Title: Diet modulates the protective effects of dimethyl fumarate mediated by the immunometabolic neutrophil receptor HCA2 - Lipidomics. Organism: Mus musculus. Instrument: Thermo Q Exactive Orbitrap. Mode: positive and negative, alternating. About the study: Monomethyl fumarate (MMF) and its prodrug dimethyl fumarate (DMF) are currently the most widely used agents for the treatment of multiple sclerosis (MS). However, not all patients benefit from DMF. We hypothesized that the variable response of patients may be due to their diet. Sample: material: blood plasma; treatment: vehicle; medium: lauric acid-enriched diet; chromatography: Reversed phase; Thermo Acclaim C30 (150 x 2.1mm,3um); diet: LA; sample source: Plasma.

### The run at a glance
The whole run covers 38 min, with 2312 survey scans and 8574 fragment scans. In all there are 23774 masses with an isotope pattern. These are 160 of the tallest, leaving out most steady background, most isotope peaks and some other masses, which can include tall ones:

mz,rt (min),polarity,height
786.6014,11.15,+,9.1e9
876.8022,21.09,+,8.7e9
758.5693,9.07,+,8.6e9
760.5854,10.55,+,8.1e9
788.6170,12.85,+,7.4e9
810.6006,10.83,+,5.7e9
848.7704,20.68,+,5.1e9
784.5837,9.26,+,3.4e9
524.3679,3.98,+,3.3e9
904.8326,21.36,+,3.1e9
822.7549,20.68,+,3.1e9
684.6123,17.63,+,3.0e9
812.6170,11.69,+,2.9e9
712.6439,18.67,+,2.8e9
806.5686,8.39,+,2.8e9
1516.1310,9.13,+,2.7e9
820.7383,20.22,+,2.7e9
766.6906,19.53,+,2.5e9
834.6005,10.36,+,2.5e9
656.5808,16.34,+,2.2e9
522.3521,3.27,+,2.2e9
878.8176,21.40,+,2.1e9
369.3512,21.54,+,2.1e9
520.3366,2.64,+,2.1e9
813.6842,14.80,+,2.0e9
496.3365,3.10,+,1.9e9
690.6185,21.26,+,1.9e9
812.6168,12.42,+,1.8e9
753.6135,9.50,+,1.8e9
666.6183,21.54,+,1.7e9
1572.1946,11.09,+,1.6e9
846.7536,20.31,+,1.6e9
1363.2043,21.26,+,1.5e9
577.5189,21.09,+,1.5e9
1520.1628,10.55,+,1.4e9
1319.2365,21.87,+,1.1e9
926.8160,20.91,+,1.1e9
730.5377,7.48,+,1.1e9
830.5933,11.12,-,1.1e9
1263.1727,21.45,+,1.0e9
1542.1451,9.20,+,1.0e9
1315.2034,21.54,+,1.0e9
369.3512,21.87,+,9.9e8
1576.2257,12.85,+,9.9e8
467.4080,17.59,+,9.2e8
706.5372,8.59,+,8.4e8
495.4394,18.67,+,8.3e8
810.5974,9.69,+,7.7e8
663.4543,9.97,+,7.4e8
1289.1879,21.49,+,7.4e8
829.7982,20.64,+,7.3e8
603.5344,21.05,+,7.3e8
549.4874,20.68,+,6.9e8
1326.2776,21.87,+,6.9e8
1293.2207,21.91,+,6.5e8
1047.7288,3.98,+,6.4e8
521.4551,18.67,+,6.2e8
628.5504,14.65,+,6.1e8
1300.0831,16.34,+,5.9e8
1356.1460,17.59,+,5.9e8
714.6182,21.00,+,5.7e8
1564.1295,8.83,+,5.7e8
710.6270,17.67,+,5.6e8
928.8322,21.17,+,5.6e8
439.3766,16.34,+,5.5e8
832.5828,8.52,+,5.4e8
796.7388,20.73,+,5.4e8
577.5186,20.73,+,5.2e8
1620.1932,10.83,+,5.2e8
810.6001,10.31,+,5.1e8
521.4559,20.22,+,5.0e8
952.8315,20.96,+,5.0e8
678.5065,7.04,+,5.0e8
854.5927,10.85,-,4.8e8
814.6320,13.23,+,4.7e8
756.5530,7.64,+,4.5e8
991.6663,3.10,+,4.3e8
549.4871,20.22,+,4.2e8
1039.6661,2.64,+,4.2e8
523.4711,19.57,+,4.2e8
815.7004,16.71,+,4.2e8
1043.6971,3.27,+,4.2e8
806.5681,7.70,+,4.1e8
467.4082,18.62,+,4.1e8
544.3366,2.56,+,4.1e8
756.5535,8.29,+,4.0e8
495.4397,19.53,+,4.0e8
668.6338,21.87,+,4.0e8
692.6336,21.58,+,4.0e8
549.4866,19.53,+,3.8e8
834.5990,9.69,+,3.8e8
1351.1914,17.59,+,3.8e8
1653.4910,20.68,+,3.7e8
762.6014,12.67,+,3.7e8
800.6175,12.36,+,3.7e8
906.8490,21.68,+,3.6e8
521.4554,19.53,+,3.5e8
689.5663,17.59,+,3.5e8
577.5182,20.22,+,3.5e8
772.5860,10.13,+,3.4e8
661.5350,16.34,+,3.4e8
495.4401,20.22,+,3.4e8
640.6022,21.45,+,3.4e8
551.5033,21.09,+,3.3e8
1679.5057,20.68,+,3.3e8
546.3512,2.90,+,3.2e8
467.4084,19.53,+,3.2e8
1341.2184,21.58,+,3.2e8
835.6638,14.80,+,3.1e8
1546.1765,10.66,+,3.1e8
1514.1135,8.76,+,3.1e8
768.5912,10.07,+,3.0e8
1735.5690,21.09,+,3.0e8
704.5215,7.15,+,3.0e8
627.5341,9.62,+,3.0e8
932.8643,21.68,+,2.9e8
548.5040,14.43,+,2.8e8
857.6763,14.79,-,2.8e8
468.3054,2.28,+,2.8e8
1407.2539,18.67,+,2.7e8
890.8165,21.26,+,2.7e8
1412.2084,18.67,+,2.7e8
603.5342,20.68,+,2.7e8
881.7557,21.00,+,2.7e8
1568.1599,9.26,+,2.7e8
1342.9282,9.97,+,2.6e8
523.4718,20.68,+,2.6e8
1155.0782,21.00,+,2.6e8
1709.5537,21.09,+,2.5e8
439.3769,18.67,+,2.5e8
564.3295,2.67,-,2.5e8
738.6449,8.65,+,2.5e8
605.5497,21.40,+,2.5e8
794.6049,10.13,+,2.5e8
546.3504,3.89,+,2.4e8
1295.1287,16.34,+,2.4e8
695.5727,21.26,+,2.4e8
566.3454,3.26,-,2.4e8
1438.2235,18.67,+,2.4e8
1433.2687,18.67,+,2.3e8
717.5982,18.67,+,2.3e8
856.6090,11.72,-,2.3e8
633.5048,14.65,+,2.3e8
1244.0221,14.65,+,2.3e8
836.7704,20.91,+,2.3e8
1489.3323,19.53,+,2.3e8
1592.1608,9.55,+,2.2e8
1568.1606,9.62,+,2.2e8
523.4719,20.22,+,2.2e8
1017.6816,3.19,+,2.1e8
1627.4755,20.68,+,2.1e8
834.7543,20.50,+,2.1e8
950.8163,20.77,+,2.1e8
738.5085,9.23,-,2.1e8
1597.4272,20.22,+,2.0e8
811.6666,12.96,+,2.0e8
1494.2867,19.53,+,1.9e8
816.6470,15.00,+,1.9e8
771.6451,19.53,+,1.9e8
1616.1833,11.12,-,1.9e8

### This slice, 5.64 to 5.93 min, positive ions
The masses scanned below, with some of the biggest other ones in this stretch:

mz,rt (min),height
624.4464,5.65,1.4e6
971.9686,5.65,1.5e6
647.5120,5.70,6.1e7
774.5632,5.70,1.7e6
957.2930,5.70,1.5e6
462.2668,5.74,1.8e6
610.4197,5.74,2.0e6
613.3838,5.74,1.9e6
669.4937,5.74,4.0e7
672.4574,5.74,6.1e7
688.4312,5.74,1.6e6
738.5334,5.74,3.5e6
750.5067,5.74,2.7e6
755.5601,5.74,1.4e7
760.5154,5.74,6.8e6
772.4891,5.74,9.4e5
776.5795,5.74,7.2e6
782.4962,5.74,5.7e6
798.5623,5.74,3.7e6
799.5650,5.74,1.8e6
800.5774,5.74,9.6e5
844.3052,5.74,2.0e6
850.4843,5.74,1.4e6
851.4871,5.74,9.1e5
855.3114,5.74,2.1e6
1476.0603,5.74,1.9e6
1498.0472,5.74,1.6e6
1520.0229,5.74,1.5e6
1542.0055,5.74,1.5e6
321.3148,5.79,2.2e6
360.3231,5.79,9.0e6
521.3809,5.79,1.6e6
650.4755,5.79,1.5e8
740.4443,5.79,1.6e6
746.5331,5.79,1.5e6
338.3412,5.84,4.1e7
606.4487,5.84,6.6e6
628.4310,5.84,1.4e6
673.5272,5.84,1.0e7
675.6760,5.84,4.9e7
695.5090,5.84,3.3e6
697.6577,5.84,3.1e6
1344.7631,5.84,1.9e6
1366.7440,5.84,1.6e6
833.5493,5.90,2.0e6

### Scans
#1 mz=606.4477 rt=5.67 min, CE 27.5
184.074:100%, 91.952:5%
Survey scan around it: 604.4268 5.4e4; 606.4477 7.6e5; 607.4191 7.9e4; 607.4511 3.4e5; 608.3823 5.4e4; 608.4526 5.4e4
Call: Lipid: LPC 24:1 (C32H64NO7P, [M+H]+).

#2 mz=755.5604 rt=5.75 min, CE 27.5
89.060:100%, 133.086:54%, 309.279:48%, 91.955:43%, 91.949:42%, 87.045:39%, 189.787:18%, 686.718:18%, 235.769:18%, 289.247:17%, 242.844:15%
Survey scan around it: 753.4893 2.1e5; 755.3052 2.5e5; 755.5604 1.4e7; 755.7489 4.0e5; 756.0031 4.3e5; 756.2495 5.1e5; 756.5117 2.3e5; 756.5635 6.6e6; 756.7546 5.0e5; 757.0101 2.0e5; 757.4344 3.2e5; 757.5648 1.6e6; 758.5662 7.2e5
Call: Low-mass fragments fit 89.060 C4H9O2+, 87.045 C4H7O2+.

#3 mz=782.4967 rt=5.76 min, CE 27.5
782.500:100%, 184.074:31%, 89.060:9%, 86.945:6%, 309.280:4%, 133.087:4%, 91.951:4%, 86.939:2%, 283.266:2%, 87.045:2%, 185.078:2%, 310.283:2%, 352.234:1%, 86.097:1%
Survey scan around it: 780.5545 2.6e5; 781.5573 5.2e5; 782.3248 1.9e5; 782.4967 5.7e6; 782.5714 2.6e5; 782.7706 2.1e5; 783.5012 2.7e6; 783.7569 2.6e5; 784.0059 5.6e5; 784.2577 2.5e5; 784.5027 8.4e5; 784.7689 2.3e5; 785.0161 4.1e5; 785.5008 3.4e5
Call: Low-mass fragments fit 89.060 C4H9O2+, 87.045 C4H7O2+.

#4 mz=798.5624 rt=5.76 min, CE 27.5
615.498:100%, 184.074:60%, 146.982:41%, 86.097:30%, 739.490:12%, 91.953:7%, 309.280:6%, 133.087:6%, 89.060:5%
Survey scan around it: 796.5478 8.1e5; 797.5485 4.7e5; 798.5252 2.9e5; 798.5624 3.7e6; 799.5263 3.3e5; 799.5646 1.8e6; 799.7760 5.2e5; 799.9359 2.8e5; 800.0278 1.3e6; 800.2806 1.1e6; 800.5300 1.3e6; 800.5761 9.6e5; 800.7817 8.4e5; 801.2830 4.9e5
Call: Tentative composition C44H81NO9P+. The call may need more than this one scan.

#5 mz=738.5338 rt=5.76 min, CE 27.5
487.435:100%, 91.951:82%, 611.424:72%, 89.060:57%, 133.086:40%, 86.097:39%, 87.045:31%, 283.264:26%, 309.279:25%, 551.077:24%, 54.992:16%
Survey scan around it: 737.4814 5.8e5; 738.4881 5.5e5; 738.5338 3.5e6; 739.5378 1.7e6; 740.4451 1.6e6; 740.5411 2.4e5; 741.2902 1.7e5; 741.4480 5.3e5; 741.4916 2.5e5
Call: Low-mass fragments fit 89.060 C4H9O2+, 87.045 C4H7O2+, 86.097 C5H12N+.

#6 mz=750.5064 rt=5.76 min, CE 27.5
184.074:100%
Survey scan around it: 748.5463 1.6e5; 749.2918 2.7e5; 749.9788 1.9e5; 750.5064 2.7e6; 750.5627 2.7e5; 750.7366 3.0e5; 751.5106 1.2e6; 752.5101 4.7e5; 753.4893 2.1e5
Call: PC 34:6, C42H72NO8P, [M+H]+; phosphatidylcholine by its class-specific fragments.

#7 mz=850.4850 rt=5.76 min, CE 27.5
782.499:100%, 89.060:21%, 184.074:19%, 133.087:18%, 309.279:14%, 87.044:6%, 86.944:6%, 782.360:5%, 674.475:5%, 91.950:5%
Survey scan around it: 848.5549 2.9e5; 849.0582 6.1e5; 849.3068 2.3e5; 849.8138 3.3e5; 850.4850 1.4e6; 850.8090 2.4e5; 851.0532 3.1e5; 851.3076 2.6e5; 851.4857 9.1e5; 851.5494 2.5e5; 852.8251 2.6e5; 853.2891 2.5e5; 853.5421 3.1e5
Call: Low-mass fragments fit 89.060 C4H9O2+, 87.044 C4H7O2+.

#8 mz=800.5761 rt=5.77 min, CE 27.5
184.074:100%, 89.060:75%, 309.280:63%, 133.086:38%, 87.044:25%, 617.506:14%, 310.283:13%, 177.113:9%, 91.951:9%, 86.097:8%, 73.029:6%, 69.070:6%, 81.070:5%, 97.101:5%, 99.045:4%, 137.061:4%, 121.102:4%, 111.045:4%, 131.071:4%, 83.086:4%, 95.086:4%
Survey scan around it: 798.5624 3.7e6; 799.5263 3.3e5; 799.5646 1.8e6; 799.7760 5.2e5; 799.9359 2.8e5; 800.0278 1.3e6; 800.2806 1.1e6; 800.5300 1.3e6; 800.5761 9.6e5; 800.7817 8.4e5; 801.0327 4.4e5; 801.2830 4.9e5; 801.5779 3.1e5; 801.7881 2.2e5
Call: Low-mass fragments fit 89.060 C4H9O2+, 87.044 C4H7O2+, 86.097 C5H12N+, 73.029 C3H5O2+, 69.070 C5H9+. The spectrum may be mixed.

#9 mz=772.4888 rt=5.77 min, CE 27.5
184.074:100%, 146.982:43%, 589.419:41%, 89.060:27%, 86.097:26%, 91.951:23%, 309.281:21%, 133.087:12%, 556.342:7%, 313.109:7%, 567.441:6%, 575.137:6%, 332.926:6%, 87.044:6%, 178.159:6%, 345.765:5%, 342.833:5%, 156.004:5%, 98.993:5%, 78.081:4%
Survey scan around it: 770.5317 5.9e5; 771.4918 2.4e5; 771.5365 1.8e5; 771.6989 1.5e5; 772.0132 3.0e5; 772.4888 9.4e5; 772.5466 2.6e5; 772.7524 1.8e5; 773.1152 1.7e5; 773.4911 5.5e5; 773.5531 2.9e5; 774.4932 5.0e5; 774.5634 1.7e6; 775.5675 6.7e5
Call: Appears at about the same time as scan 6, and together they fit one molecule, C42H72NO8P, as [M+H]+ there and [M+Na]+ here. The ion is then C42H72NNaO8P+.

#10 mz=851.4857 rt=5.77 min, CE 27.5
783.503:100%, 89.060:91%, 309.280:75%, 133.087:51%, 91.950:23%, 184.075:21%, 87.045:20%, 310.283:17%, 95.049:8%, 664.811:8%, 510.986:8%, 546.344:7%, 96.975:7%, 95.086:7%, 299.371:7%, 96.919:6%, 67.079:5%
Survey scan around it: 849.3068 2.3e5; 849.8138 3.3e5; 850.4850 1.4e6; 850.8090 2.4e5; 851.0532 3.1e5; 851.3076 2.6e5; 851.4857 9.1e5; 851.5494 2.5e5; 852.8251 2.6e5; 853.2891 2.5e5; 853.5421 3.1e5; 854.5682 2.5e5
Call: Low-mass fragments fit 95.086 C7H11+, 89.060 C4H9O2+, 87.045 C4H7O2+.

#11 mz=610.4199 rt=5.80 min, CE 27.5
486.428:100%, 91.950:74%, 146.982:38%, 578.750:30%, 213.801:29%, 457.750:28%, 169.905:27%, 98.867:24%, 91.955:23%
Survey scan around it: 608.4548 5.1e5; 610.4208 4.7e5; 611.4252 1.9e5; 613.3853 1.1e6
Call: Tentative composition C32H62NNaO6P+. This ion alone may not settle the call. Much of the strong signal is not assigned to this ion.

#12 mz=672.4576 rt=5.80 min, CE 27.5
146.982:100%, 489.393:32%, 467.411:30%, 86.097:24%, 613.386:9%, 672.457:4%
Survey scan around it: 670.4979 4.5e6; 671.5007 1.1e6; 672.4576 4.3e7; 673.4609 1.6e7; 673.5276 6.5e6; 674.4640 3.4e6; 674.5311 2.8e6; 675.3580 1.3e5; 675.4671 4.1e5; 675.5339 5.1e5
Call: Peaks explained: 613.386 C31H59NaO8P+, 146.982 C2H5NaO4P+, 86.097 C5H12N+. Composition C34H68NNaO8P+; not identified further. Class: Glycerophospholipids.

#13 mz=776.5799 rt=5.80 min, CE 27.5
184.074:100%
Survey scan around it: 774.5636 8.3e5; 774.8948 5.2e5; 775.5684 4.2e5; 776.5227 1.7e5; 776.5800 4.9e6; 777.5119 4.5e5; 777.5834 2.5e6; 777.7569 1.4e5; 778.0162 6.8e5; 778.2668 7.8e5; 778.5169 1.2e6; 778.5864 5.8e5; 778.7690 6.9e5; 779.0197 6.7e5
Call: Ion C42H83NO9P+, likely [M+H]+ of C42H82NO9P; structure open. Class: Glycerophospholipids.

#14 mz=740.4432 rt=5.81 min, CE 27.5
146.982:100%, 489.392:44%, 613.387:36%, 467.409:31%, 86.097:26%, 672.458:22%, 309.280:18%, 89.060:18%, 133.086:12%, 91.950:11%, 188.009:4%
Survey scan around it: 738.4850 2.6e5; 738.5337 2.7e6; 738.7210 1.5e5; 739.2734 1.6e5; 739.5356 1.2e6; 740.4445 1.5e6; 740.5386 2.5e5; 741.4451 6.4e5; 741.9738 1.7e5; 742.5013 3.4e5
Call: Low-mass fragments fit 89.060 C4H9O2+, 86.097 C5H12N+.

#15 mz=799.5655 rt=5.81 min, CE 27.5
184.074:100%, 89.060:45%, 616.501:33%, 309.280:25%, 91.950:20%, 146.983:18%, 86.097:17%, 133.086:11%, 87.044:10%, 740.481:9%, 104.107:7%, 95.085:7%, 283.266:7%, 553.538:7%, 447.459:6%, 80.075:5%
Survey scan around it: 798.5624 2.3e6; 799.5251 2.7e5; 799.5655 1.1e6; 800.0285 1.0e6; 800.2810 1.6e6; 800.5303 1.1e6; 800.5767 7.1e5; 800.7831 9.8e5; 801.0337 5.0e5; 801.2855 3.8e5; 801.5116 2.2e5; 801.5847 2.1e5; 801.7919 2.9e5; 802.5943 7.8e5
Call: A weak lead: PC 36:4;O, C44H80NO9P, [M+H]+. The selected precursor is its M+1 isotope peak. The spectrum may be mixed.

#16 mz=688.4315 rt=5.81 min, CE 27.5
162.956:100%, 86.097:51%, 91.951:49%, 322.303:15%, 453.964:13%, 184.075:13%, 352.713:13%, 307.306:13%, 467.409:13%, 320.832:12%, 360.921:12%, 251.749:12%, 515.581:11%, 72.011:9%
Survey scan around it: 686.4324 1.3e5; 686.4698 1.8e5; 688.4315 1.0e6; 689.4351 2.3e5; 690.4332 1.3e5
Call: Comes out with scan 12, and together they fit one molecule, C34H68NO8P, as [M+Na]+ there and [M+K]+ here. The ion is then C34H68KNO8P+.

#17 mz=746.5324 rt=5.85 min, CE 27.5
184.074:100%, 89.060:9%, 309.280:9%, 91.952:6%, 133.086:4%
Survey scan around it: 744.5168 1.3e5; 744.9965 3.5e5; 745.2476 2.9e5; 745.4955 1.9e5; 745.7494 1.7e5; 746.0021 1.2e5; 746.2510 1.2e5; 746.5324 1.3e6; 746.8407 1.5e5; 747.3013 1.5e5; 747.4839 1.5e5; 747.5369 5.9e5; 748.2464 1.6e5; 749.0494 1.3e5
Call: A weak lead: PS O-34:2, C40H76NO9P, [M+H]+.

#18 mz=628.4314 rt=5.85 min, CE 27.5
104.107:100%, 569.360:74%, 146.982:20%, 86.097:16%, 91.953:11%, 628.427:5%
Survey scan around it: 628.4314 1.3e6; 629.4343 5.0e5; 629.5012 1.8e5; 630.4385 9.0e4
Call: Elutes with scan 1, and the two masses fit one molecule, C32H64NO7P, as [M+H]+ there and [M+Na]+ here. Probably LPC 24:1, C32H64NO7P, as [M+Na]+.

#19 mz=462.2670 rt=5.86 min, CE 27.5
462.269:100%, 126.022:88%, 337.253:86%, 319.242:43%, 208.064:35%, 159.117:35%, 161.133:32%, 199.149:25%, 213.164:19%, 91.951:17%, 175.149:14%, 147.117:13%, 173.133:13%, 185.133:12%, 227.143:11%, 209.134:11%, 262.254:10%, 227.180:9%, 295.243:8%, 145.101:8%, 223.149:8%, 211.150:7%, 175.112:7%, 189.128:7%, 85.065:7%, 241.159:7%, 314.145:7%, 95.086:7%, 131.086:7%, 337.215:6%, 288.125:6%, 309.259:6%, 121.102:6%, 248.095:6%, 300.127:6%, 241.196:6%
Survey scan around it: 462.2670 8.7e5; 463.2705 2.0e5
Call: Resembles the [M+H-2H2O]+ spectrum of Taurodeoxycholic acid (CC(CCC(=O)NCCS(=O)(=O)O)C1CCC2C3CCC4CC(O)CCC4(C)C3CC(O)C12C, m/z 464.2829); the precursor differs by -H2. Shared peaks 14, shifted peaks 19. That gives C26H40NO4S+. The scaffold is a hypothesis.

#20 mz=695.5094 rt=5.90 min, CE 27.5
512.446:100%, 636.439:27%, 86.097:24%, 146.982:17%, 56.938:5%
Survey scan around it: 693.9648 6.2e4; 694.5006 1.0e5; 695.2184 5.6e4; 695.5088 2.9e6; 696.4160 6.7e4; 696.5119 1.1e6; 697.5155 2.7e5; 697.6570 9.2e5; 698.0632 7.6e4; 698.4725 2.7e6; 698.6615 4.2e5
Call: Ion C37H73N2NaO6P+, likely [M+Na]+ of C37H73N2O6P; structure open.

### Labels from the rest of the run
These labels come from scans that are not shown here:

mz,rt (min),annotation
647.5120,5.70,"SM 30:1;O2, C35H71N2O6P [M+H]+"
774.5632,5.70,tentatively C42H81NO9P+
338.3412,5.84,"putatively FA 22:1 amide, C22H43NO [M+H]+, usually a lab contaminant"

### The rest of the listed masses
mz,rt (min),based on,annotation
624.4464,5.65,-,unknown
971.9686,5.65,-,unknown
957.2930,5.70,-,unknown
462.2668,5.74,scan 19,C26H40NO4S+
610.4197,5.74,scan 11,tentatively C32H62NNaO6P+ (the spectrum may be mixed)
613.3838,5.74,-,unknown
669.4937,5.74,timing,probably [M+Na]+ of the molecule that gives 647.5120 (SM 30:1;O2)
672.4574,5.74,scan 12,"C34H68NNaO8P+, which with 650.4755 and 688.4312 fits [M+Na]+ of C34H68NO8P"
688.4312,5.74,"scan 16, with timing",probably [M+K]+ of the molecule that gives 672.4574 (C34H68NO8P)
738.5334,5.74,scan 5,unknown
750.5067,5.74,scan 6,"PC 34:6, C42H72NO8P [M+H]+"
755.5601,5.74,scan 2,unknown
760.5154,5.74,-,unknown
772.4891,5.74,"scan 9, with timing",probably [M+Na]+ of the molecule that gives 750.5067 (PC 34:6)
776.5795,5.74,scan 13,probably C42H82NO9P [M+H]+
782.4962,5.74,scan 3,unknown
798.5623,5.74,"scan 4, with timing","tentatively C44H81NO9P+, though it may just be [M+Na]+ of the molecule that gives 776.5795 (C42H82NO9P)"
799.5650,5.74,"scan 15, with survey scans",probably an isotope peak of 798.5623
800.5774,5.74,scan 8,unknown
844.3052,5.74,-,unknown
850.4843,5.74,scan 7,unknown
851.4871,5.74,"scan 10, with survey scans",probably an isotope peak of 850.4843
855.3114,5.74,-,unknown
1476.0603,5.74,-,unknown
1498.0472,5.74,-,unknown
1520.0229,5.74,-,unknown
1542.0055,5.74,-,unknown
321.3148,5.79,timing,"probably [M+H-NH3]+ of the molecule that gives 338.3412 (putatively FA 22:1 amide), usually a lab contaminant"
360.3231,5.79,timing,"probably [M+Na]+ of the molecule that gives 338.3412 (putatively FA 22:1 amide), usually a lab contaminant"
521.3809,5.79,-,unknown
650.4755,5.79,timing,probably [M+H]+ of the molecule that gives 672.4574 (C34H68NO8P)
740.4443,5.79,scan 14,unknown
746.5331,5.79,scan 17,"tentatively PS O-34:2, C40H76NO9P [M+H]+"
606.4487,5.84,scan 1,"LPC 24:1, C32H64NO7P [M+H]+"
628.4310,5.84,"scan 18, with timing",probably [M+Na]+ of the molecule that gives 606.4487 (LPC 24:1)
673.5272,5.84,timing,probably [M+H]+ of the molecule that gives 695.5090 (C37H73N2O6P)
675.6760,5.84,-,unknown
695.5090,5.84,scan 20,probably C37H73N2O6P [M+Na]+
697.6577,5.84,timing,"probably [2M+Na]+ of the molecule that gives 338.3412 (putatively FA 22:1 amide), usually a lab contaminant"
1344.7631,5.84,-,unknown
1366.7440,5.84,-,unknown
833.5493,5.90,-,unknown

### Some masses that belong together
- At 5.70 min, 2 masses probably come from one molecule, SM 30:1;O2 (C35H71N2O6P): 647.5120 [M+H]+ and 669.4937 [M+Na]+.
- At 5.74 min, 2 masses probably come from one molecule, PC 34:6 (C42H72NO8P): 750.5067 [M+H]+ and 772.4891 [M+Na]+.
- At 5.74 min, 3 masses probably come from one molecule, C34H68NO8P: 672.4574 [M+Na]+, 650.4755 [M+H]+ and 688.4312 [M+K]+.
- At 5.84 min, 2 masses probably come from one molecule, LPC 24:1 (C32H64NO7P): 606.4487 [M+H]+ and 628.4310 [M+Na]+.
- At 5.84 min, 4 masses probably come from one molecule, putatively FA 22:1 amide (C22H43NO), usually a lab contaminant: 338.3412 [M+H]+, 360.3231 [M+Na]+, 697.6577 [2M+Na]+ and 321.3148 [M+H-NH3]+.
- At 5.84 min, 2 masses probably come from one molecule, C37H73N2O6P: 695.5090 [M+Na]+ and 673.5272 [M+H]+.